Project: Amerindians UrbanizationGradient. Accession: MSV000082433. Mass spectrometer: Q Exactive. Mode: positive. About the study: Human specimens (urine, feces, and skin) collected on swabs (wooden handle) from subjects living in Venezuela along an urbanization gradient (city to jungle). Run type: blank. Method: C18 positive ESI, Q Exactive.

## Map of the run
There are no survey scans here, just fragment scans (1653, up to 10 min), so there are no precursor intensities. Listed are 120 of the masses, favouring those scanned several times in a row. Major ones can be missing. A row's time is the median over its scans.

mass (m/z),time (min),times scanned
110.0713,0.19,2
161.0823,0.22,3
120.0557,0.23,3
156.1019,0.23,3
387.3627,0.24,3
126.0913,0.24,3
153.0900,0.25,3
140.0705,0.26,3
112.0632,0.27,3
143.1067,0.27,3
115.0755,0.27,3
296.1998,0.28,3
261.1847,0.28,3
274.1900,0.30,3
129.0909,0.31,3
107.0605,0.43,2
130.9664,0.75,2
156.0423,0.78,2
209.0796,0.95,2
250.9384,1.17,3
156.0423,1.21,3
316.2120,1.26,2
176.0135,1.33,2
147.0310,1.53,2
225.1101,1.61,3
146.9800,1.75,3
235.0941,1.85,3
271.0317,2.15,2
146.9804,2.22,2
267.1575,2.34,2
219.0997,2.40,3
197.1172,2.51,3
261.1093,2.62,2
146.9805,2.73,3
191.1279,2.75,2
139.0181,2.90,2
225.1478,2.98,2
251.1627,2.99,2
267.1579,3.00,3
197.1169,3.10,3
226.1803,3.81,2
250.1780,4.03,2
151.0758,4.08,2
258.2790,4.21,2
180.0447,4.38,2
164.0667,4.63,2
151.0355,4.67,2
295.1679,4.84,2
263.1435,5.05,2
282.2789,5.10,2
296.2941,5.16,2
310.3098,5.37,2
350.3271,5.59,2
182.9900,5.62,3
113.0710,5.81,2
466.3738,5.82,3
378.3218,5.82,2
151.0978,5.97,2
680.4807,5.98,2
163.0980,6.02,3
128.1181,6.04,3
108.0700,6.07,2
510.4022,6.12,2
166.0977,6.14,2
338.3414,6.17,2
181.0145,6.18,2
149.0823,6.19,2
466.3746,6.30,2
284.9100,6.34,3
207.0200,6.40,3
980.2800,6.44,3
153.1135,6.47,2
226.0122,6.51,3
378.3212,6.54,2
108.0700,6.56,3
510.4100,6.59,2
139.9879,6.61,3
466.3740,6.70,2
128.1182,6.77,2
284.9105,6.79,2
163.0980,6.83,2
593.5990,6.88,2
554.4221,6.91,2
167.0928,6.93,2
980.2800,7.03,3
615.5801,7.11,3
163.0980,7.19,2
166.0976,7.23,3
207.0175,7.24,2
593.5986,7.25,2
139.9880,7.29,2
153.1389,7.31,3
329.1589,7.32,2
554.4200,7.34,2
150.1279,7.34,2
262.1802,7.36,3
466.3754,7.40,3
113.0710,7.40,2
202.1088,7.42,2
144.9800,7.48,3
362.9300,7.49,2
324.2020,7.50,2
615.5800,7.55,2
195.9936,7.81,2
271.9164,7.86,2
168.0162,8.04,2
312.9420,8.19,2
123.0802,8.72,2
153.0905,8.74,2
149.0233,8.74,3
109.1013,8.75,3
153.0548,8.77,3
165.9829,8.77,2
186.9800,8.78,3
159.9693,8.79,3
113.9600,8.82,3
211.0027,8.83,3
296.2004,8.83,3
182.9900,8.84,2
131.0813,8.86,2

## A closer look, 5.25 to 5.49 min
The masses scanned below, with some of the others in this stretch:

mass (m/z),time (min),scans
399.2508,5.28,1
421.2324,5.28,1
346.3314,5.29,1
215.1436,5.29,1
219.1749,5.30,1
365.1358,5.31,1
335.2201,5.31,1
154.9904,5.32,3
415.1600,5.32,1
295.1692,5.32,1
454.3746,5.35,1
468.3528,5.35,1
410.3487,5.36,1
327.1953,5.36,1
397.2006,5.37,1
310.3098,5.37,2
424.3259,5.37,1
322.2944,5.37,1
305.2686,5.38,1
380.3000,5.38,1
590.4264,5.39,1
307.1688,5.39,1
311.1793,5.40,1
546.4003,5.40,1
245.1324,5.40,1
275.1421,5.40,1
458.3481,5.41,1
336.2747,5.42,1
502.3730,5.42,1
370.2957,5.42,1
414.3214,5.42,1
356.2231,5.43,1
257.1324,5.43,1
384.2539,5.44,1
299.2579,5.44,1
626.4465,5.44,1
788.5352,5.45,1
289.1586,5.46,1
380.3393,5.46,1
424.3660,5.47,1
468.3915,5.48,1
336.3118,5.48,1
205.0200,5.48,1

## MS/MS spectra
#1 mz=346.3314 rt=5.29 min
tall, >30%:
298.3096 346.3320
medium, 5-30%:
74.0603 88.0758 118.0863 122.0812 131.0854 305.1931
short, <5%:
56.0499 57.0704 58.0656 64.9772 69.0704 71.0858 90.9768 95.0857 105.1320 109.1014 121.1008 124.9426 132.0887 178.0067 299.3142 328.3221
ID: [M+H]+ of C20H43NO3; a weak lead is N,N-bis(2-hydroxyethyl)hexadecan-1-amine oxide, CCCCCCCCCCCCCCCC[N+]([O-])(CCO)CCO or something close to it.
Peaks:
- 56.0499 C3H6N+
- 57.0704 C4H9+
- 58.0656 C3H8N+
- 69.0704 C5H9+
- 71.0858 C5H11+
- 74.0603 C3H8NO+
- 88.0758 C4H10NO+
- 95.0857 C7H11+
- 109.1014 C8H13+
- 118.0863 C5H12NO2+
- 121.1008 C9H13+
- 122.0812 C4H12NO3+
- 298.3096 C19H40NO+
- 328.3221 C20H42NO2+
- 346.3320 precursor

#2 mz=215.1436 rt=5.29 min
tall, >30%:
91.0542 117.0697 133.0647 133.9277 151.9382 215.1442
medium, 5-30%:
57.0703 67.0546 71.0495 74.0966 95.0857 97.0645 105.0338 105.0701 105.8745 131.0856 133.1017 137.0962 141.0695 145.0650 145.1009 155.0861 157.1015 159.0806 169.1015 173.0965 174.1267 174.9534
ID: Tentative composition C15H19O+.
Peaks:
- 57.0703 C4H9+
- 67.0546 C5H7+
- 71.0495 C4H7O+
- 91.0542 C7H7+
- 95.0857 C7H11+
- 97.0645 C6H9O+
- 105.0338 C7H5O+
- 105.0701 C8H9+
- 117.0697 C9H9+
- 131.0856 C10H11+
- 133.0647 C9H9O+
- 133.1017 C10H13+
- 137.0962 C9H13O+
- 141.0695 C11H9+
- 145.0650 C10H9O+
- 145.1009 C11H13+
- 155.0861 C12H11+
- 157.1015 C12H13+
- 159.0806 C11H11O+
- 169.1015 C13H13+
- 173.0965 C12H13O+
- 215.1442 precursor

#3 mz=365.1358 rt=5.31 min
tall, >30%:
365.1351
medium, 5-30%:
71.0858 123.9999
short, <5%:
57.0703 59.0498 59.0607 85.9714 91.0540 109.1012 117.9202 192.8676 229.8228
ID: Tentative composition C20H22NaO5+. This scan alone may not settle the call.

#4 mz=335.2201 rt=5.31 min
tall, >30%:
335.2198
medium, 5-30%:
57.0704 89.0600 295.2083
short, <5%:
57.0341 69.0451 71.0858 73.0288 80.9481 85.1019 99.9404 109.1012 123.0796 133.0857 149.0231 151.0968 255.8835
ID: Small ions: 109.1012 C8H13+, 89.0600 C4H9O2+, 85.1019 C6H13+, 73.0288 C3H5O2+, 71.0858 C5H11+, 69.0451 C3H5N2+, 57.0704 C4H9+, 57.0341 C3H5O+. Possible markers: 89.0600 (polyethylene glycol unit).

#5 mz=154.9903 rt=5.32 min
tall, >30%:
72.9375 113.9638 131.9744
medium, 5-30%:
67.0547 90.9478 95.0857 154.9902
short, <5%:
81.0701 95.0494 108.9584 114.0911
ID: Likely inorganic or metal-containing ion.

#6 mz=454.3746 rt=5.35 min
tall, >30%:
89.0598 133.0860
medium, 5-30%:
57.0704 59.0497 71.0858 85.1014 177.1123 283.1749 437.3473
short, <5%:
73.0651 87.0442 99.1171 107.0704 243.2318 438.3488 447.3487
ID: [M+NH4]+ of C23H48O7; a weak lead is CCCCCCCCCCCOCCOCCOCCOCCOCCOCCO or something close to it. Likely class: Organooxygen compounds.
Peaks:
- 57.0704 C4H9+
- 59.0497 C3H7O+
- 71.0858 C5H11+
- 85.1014 C6H13+
- 89.0598 C4H9O2+
- 133.0860 C6H13O3+
- 177.1123 C8H17O4+
- 283.1749 C12H27O7+
- 437.3473 C23H49O7+

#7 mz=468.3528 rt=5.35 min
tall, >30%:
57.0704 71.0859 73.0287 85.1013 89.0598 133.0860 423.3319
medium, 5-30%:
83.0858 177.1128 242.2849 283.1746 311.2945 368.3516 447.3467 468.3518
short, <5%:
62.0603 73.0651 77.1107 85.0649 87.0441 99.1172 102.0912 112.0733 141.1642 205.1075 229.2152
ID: Likely formula C23H46O8 ([M+NH4]+, ion C23H50NO8+).
Possible structures for C23H46O8 [M+NH4]+ (probability):
- CCCCCCCCCCOCCOCCOCCOCCOCCOCCOC=O (in silico), p=0.19
- not listed, p=0.81
Peaks:
- 57.0704 C4H9+
- 71.0859 C5H11+
- 73.0287 C3H5O2+
- 73.0651 C4H9O+
- 83.0858 C6H11+
- 85.1013 C6H13+
- 89.0598 C4H9O2+
- 99.1172 C7H15+
- 133.0860 C6H13O3+
- 177.1128 C8H17O4+
- 205.1075 C9H17O5+
- 242.2849 C16H36N+
- 283.1746 C12H27O7+
- 311.2945 C20H39O2+
- 423.3319 C22H47O7+
- 468.3518 precursor

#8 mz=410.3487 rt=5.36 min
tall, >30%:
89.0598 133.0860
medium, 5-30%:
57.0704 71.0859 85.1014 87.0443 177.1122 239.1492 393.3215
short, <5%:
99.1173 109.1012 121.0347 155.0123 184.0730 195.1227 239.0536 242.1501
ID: [M+NH4]+ of C21H44O6; a weak lead is 2-[2-[2-[2-(2-undecoxyethoxy)ethoxy]ethoxy]ethoxy]ethanol, CCCCCCCCCCCOCCOCCOCCOCCOCCO or something close to it. Likely class: Organooxygen compounds.
Peaks:
- 57.0704 C4H9+
- 71.0859 C5H11+
- 85.1014 C6H13+
- 87.0443 C4H7O2+
- 239.1492 C10H23O6+
- 393.3215 C21H45O6+

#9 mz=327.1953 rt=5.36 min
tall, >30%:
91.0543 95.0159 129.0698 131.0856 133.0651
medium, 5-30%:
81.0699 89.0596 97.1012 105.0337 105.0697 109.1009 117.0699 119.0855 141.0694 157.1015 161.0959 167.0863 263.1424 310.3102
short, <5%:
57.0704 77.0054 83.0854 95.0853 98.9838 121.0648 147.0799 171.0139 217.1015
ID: Tentative composition C21H27O3+. This scan alone may not settle the call.
Peaks:
- 57.0704 C4H9+
- 81.0699 C6H9+
- 83.0854 C6H11+
- 91.0543 C7H7+
- 95.0853 C7H11+
- 97.1012 C7H13+
- 105.0337 C7H5O+
- 105.0697 C8H9+
- 109.1009 C8H13+
- 117.0699 C9H9+
- 119.0855 C9H11+
- 121.0648 C8H9O+
- 129.0698 C10H9+
- 131.0856 C10H11+
- 133.0651 C9H9O+
- 141.0694 C11H9+
- 147.0799 C10H11O+
- 157.1015 C12H13+
- 161.0959 C11H13O+
- 167.0863 C13H11+
- 263.1424 C19H19O+

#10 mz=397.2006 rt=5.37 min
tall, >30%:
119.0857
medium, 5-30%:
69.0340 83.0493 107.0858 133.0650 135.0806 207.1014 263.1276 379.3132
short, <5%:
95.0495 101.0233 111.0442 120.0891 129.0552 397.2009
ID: Composition C24H29O5+; not identified further.
Possible structures for C24H30O6 [M+H-H2O]+ (probability):
- Dimethyldibenzylidene sorbitol, Cc1ccc(C2OC3COC(c4ccc(C)c(C)c4)OC3C(C(O)CO)O2)cc1C, p=0.21
- Cc1ccc(C)c(C2OC3COC(c4cc(C)ccc4C)OC3C(C(O)CO)O2)c1, p=0.07
- not listed, p=0.72
Peaks:
- 69.0340 C4H5O+
- 83.0493 C5H7O+
- 95.0495 C6H7O+
- 101.0233 C4H5O3+
- 107.0858 C8H11+
- 111.0442 C6H7O2+
- 119.0857 C9H11+
- 133.0650 C9H9O+
- 135.0806 C9H11O+
- 207.1014 C12H15O3+
- 263.1276 C15H19O4+
- 397.2009 precursor

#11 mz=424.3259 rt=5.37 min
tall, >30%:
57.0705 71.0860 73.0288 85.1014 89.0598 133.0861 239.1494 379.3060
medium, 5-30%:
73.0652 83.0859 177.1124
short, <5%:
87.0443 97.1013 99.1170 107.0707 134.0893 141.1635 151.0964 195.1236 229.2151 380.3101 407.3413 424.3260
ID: Likely formula C21H42O7 ([M+NH4]+, ion C21H46NO7+).
Possible structures for C21H42O7 [M+NH4]+ (probability):
- CCCCCCCCCCOCCOCCOCCOCCOCCOC=O (in silico), p=0.17
- not listed, p=0.83
Peaks:
- 57.0705 C4H9+
- 71.0860 C5H11+
- 73.0288 C3H5O2+
- 73.0652 C4H9O+
- 83.0859 C6H11+
- 85.1014 C6H13+
- 87.0443 C4H7O2+
- 89.0598 C4H9O2+
- 133.0861 C6H13O3+
- 177.1124 C8H17O4+
- 239.1494 C10H23O6+
- 379.3060 C20H43O6+
- 424.3260 precursor

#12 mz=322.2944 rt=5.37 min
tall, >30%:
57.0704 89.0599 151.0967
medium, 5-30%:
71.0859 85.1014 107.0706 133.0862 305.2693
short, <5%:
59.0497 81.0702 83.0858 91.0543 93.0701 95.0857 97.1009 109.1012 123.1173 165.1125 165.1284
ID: Likely 2-[2-(2-undecoxyethoxy)ethoxy]ethanol, CCCCCCCCCCCOCCOCCOCCO or a close isomer (C17H36O4, [M+NH4]+). Likely class: Organooxygen compounds.
Peaks:
- 57.0704 C4H9+
- 71.0859 C5H11+
- 85.1014 C6H13+
- 107.0706 C4H11O3+
- 151.0967 C6H15O4+
- 305.2693 C17H37O4+

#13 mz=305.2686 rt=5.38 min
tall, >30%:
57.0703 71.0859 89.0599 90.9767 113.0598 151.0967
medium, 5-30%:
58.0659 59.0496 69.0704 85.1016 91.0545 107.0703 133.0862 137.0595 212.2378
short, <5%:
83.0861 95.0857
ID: Comes out with scan 12, and together they fit one molecule, C17H36O4, as [M+NH4]+ there and [M+H]+ here. [M+H]+ of C17H36O4; a weak lead is 2-[2-(2-undecoxyethoxy)ethoxy]ethanol, CCCCCCCCCCCOCCOCCOCCO or something close to it. Likely class: Organooxygen compounds.
Peaks:
- 57.0703 C4H9+
- 59.0496 C3H7O+
- 69.0704 C5H9+
- 71.0859 C5H11+
- 83.0861 C6H11+
- 85.1016 C6H13+
- 91.0545 C7H7+
- 95.0857 C7H11+
- 107.0703 C4H11O3+
- 113.0598 C6H9O2+
- 151.0967 C6H15O4+

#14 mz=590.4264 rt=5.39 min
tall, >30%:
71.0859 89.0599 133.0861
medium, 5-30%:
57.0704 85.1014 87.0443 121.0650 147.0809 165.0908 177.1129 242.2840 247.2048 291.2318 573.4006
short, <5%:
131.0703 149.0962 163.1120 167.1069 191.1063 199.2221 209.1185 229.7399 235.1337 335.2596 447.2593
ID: [M+NH4]+ of C31H56O9; a weak lead is CCCCCCCCCc1ccc(OCCOCCOCCOCCOCCOCCOCCOCCO)cc1 or something close to it.
Possible structures for C31H56O9 [M+NH4]+ (probability):
- CCCCCCCCCc1ccc(OCCOCCOCCOCCOCCOCCOCCOCCO)cc1, p=0.42
- CCCCCCC(C)(C)c1ccc(OCCOCCOCCOCCOCCOCCOCCOCCO)cc1, p=0.07
- CCC(C)CCC(CC)c1ccc(OCCOCCOCCOCCOCCOCCOCCOCCO)cc1, p=0.03
- not listed, p=0.48
Peaks:
- 57.0704 C4H9+
- 71.0859 C5H11+
- 85.1014 C6H13+
- 87.0443 C4H7O2+
- 121.0650 C8H9O+
- 147.0809 C10H11O+
- 165.0908 C10H13O2+
- 242.2840 C16H36N+
- 247.2048 C17H27O+
- 291.2318 C19H31O2+
- 447.2593 C22H39O9+
- 573.4006 C31H57O9+

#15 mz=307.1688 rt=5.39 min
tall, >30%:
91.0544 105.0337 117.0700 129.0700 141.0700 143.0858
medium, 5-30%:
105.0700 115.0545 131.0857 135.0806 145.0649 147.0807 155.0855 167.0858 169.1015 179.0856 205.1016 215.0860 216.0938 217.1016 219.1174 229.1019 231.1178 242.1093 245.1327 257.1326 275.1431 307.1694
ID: Likely formula C21H22O2 ([M+H]+, ion C21H23O2+).
Peaks:
- 91.0544 C7H7+
- 105.0337 C7H5O+
- 105.0700 C8H9+
- 115.0545 C9H7+
- 117.0700 C9H9+
- 129.0700 C10H9+
- 131.0857 C10H11+
- 135.0806 C9H11O+
- 141.0700 C11H9+
- 143.0858 C11H11+
- 145.0649 C10H9O+
- 147.0807 C10H11O+
- 155.0855 C12H11+
- 167.0858 C13H11+
- 169.1015 C13H13+
- 179.0856 C14H11+
- 205.1016 C16H13+
- 217.1016 C17H13+
- 219.1174 C17H15+
- 229.1019 C18H13+
- 231.1178 C18H15+
- 245.1327 C19H17+
- 257.1326 C20H17+
- 275.1431 C20H19O+
- 307.1694 precursor

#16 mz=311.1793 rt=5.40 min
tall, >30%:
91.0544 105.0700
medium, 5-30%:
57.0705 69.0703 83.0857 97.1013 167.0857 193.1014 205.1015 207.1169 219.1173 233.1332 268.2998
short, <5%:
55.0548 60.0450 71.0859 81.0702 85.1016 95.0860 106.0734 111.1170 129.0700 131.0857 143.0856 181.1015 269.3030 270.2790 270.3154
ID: Tentative formulas, best first: C24H23+, score 0.61; C16H27N2O2S+, score 0.17. If C24H23+: assigned product ions: 233.1332 C18H17+, 219.1173 C17H15+, 207.1169 C16H15+, 205.1015 C16H13+, 193.1014 C15H13+, 167.0857 C13H11+, 129.0700 C10H9+, 105.0700 C8H9+, 97.1013 C7H13+, 95.0860 C7H11+, 91.0544 C7H7+, 83.0857 C6H11+, 69.0703 C5H9+, 57.0705 C4H9+.

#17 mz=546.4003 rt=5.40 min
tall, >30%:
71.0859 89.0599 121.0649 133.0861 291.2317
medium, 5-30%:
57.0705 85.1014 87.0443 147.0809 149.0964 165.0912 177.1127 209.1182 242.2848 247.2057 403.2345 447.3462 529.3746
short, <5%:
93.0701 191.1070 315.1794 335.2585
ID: [M+NH4]+ of C29H52O8; a weak lead is CCCCCCCCCc1ccc(OCCOCCOCCOCCOCCOCCOCCO)cc1 or something close to it. Likely class: Benzene and substituted derivatives.
Possible structures for C29H52O8 [M+NH4]+ (probability):
- CCCCCCCCCc1ccc(OCCOCCOCCOCCOCCOCCOCCO)cc1, p=0.22
- CCCCCCC(C)(C)c1ccc(OCCOCCOCCOCCOCCOCCOCCO)cc1, p=0.18
- not listed, p=0.60
Peaks:
- 57.0705 C4H9+
- 71.0859 C5H11+
- 85.1014 C6H13+
- 87.0443 C4H7O2+
- 121.0649 C8H9O+
- 147.0809 C10H11O+
- 149.0964 C10H13O+
- 165.0912 C10H13O2+
- 209.1182 C12H17O3+
- 242.2848 C16H36N+
- 247.2057 C17H27O+
- 291.2317 C19H31O2+
- 403.2345 C20H35O8+
- 447.3462 C28H47O4+
- 529.3746 C29H53O8+

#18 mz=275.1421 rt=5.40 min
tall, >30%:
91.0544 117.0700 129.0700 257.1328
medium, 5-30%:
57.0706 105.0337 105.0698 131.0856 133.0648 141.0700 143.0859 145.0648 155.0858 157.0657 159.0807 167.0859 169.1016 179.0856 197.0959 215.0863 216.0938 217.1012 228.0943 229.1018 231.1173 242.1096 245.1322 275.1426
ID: Likely formula C20H18O ([M+H]+, ion C20H19O+).
Peaks:
- 57.0706 C4H9+
- 91.0544 C7H7+
- 105.0337 C7H5O+
- 105.0698 C8H9+
- 117.0700 C9H9+
- 129.0700 C10H9+
- 131.0856 C10H11+
- 133.0648 C9H9O+
- 141.0700 C11H9+
- 143.0859 C11H11+
- 145.0648 C10H9O+
- 155.0858 C12H11+
- 157.0657 C11H9O+
- 159.0807 C11H11O+
- 167.0859 C13H11+
- 169.1016 C13H13+
- 179.0856 C14H11+
- 197.0959 C14H13O+
- 215.0863 C17H11+
- 217.1012 C17H13+
- 229.1018 C18H13+
- 231.1173 C18H15+
- 242.1096 C19H14+•
- 245.1322 C19H17+
- 257.1328 C20H17+
- 275.1426 precursor

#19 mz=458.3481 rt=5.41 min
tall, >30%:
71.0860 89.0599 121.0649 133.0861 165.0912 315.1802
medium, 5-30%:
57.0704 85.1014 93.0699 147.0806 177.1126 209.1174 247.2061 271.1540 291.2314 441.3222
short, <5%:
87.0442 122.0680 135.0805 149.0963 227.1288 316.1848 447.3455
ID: Likely formula C25H44O6 ([M+NH4]+, ion C25H48NO6+). Likely class: Benzene and substituted derivatives.
Possible structures for C25H44O6 [M+NH4]+ (probability):
- CCCCCCC(C)(C)c1ccc(OCCOCCOCCOCCOCCO)cc1, p=0.28
- CCCCCCCCCc1ccc(OCCOCCOCCOCCOCCO)cc1, p=0.14
- not listed, p=0.58
Peaks:
- 57.0704 C4H9+
- 71.0860 C5H11+
- 85.1014 C6H13+
- 93.0699 C7H9+
- 121.0649 C8H9O+
- 147.0806 C10H11O+
- 165.0912 C10H13O2+
- 209.1174 C12H17O3+
- 227.1288 C12H19O4+
- 247.2061 C17H27O+
- 271.1540 C14H23O5+
- 315.1802 C16H27O6+
- 441.3222 C25H45O6+

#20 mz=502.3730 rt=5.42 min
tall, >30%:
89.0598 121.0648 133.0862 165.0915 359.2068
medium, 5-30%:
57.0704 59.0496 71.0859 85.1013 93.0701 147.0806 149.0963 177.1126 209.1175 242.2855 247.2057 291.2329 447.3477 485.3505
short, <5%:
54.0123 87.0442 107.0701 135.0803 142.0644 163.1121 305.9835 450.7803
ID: Likely formula C27H48O7 ([M+NH4]+, ion C27H52NO7+). Likely class: Benzene and substituted derivatives.
Possible structures for C27H48O7 [M+NH4]+ (probability):
- CCCCCCC(C)(C)c1ccc(OCCOCCOCCOCCOCCOCCO)cc1, p=0.21
- CCCCCCCCCc1ccc(OCCOCCOCCOCCOCCOCCO)cc1, p=0.14
- not listed, p=0.65
Peaks:
- 57.0704 C4H9+
- 59.0496 C3H7O+
- 71.0859 C5H11+
- 85.1013 C6H13+
- 87.0442 C4H7O2+
- 93.0701 C7H9+
- 121.0648 C8H9O+
- 147.0806 C10H11O+
- 149.0963 C10H13O+
- 165.0915 C10H13O2+
- 209.1175 C12H17O3+
- 242.2855 C16H36N+
- 247.2057 C17H27O+
- 359.2068 C18H31O7+
- 485.3505 C27H49O7+

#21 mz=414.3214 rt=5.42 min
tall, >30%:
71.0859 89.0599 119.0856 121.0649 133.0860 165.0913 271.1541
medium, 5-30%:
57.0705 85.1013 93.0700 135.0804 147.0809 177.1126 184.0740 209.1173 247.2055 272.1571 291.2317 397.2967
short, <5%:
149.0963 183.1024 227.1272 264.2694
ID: [M+NH4]+ of C23H40O5; a weak lead is nonoxynol 4, CCCCCCCCCc1ccc(OCCOCCOCCOCCO)cc1 or something close to it.
Peaks:
- 57.0705 C4H9+
- 71.0859 C5H11+
- 85.1013 C6H13+
- 93.0700 C7H9+
- 119.0856 C9H11+
- 121.0649 C8H9O+
- 135.0804 C9H11O+
- 147.0809 C10H11O+
- 165.0913 C10H13O2+
- 209.1173 C12H17O3+
- 227.1272 C12H19O4+
- 271.1541 C14H23O5+
- 397.2967 C23H41O5+

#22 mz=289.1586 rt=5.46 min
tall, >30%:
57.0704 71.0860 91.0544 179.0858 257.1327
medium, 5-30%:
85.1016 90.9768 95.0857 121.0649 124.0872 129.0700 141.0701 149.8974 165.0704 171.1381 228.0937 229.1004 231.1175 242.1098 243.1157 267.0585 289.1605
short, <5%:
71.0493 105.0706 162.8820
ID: Composition C21H21O+; not identified further.
Peaks:
- 57.0704 C4H9+
- 71.0493 C4H7O+
- 71.0860 C5H11+
- 85.1016 C6H13+
- 91.0544 C7H7+
- 95.0857 C7H11+
- 105.0706 C8H9+
- 121.0649 C8H9O+
- 129.0700 C10H9+
- 141.0701 C11H9+
- 165.0704 C13H9+
- 179.0858 C14H11+
- 229.1004 C18H13+
- 231.1175 C18H15+
- 242.1098 C19H14+•
- 257.1327 C20H17+
- 289.1605 precursor

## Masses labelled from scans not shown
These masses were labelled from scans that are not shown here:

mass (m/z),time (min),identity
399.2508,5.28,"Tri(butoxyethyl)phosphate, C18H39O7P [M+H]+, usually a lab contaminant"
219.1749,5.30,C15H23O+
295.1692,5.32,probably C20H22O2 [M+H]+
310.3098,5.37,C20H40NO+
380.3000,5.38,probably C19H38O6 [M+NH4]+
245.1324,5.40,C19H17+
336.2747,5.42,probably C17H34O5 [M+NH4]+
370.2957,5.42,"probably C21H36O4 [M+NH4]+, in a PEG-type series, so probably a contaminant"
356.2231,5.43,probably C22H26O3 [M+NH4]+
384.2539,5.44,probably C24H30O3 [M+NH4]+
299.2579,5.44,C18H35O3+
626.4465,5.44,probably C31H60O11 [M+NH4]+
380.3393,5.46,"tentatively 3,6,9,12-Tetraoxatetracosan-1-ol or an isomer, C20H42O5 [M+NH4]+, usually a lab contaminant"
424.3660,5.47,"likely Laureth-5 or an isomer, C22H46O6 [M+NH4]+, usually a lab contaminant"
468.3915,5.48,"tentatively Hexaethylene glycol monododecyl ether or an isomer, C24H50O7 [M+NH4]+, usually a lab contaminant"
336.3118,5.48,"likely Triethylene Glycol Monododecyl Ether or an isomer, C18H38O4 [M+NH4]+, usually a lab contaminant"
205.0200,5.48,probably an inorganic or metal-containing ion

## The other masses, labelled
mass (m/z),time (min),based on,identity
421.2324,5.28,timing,"probably [M+Na]+ of the molecule that gives 399.2508 (Tri(butoxyethyl)phosphate), usually a lab contaminant"
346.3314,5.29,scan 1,"tentatively N,N-bis(2-hydroxyethyl)hexadecan-1-amine oxide or an isomer, C20H43NO3 [M+H]+, usually a lab contaminant"
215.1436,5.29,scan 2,tentatively C15H19O+
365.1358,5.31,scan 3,tentatively C20H22NaO5+
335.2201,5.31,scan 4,not assigned
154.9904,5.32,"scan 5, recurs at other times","probably an inorganic or metal-containing ion (perhaps background, or a peak's tail)"
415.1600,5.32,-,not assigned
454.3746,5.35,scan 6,"tentatively CCCCCCCCCCCOCCOCCOCCOCCOCCOCCO or an isomer, C23H48O7 [M+NH4]+, usually a lab contaminant"
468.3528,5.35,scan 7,probably C23H46O8 [M+NH4]+
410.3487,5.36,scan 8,"tentatively 2-[2-[2-[2-(2-undecoxyethoxy)ethoxy]ethoxy]ethoxy]ethanol or an isomer, C21H44O6 [M+NH4]+, usually a lab contaminant"
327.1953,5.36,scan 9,tentatively C21H27O3+
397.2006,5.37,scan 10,C24H29O5+
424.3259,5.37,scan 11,probably C21H42O7 [M+NH4]+
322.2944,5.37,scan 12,"likely 2-[2-(2-undecoxyethoxy)ethoxy]ethanol or an isomer, C17H36O4 [M+NH4]+, usually a lab contaminant"
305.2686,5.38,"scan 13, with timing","probably [M+H]+ of the molecule that gives 322.2944 (likely 2-[2-(2-undecoxyethoxy)ethoxy]ethanol or an isomer), usually a lab contaminant"
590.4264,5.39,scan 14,"tentatively CCCCCCCCCc1ccc(OCCOCCOCCOCCOCCOCCOCCOCCO)cc1 or an isomer, C31H56O9 [M+NH4]+, usually a lab contaminant"
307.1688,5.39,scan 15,probably C21H22O2 [M+H]+
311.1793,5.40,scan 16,not assigned
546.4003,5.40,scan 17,"tentatively CCCCCCCCCc1ccc(OCCOCCOCCOCCOCCOCCOCCO)cc1 or an isomer, C29H52O8 [M+NH4]+, usually a lab contaminant"
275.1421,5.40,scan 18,probably C20H18O [M+H]+
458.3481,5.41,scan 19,"probably C25H44O6 [M+NH4]+, in a PEG-type series, so probably a contaminant"
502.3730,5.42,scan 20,"probably C27H48O7 [M+NH4]+, in a PEG-type series, so probably a contaminant"
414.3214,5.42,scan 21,"tentatively nonoxynol 4 or an isomer, C23H40O5 [M+NH4]+, usually a lab contaminant"
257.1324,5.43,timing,probably [M+H-H2O]+ of the molecule that gives 275.1421 (C20H18O)
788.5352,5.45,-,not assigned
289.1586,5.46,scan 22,C21H21O+

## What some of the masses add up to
- At 5.28 min, 2 masses probably come from one molecule, Tri(butoxyethyl)phosphate (C18H39O7P), usually a lab contaminant: 399.2508 [M+H]+ and 421.2324 [M+Na]+.
- At 5.37 min, 2 masses probably come from one molecule, likely 2-[2-(2-undecoxyethoxy)ethoxy]ethanol or an isomer (C17H36O4), usually a lab contaminant: 322.2944 [M+NH4]+ and 305.2686 [M+H]+.
- At 5.40 min, 2 masses probably come from one molecule, C20H18O: 275.1421 [M+H]+ and 257.1324 [M+H-H2O]+.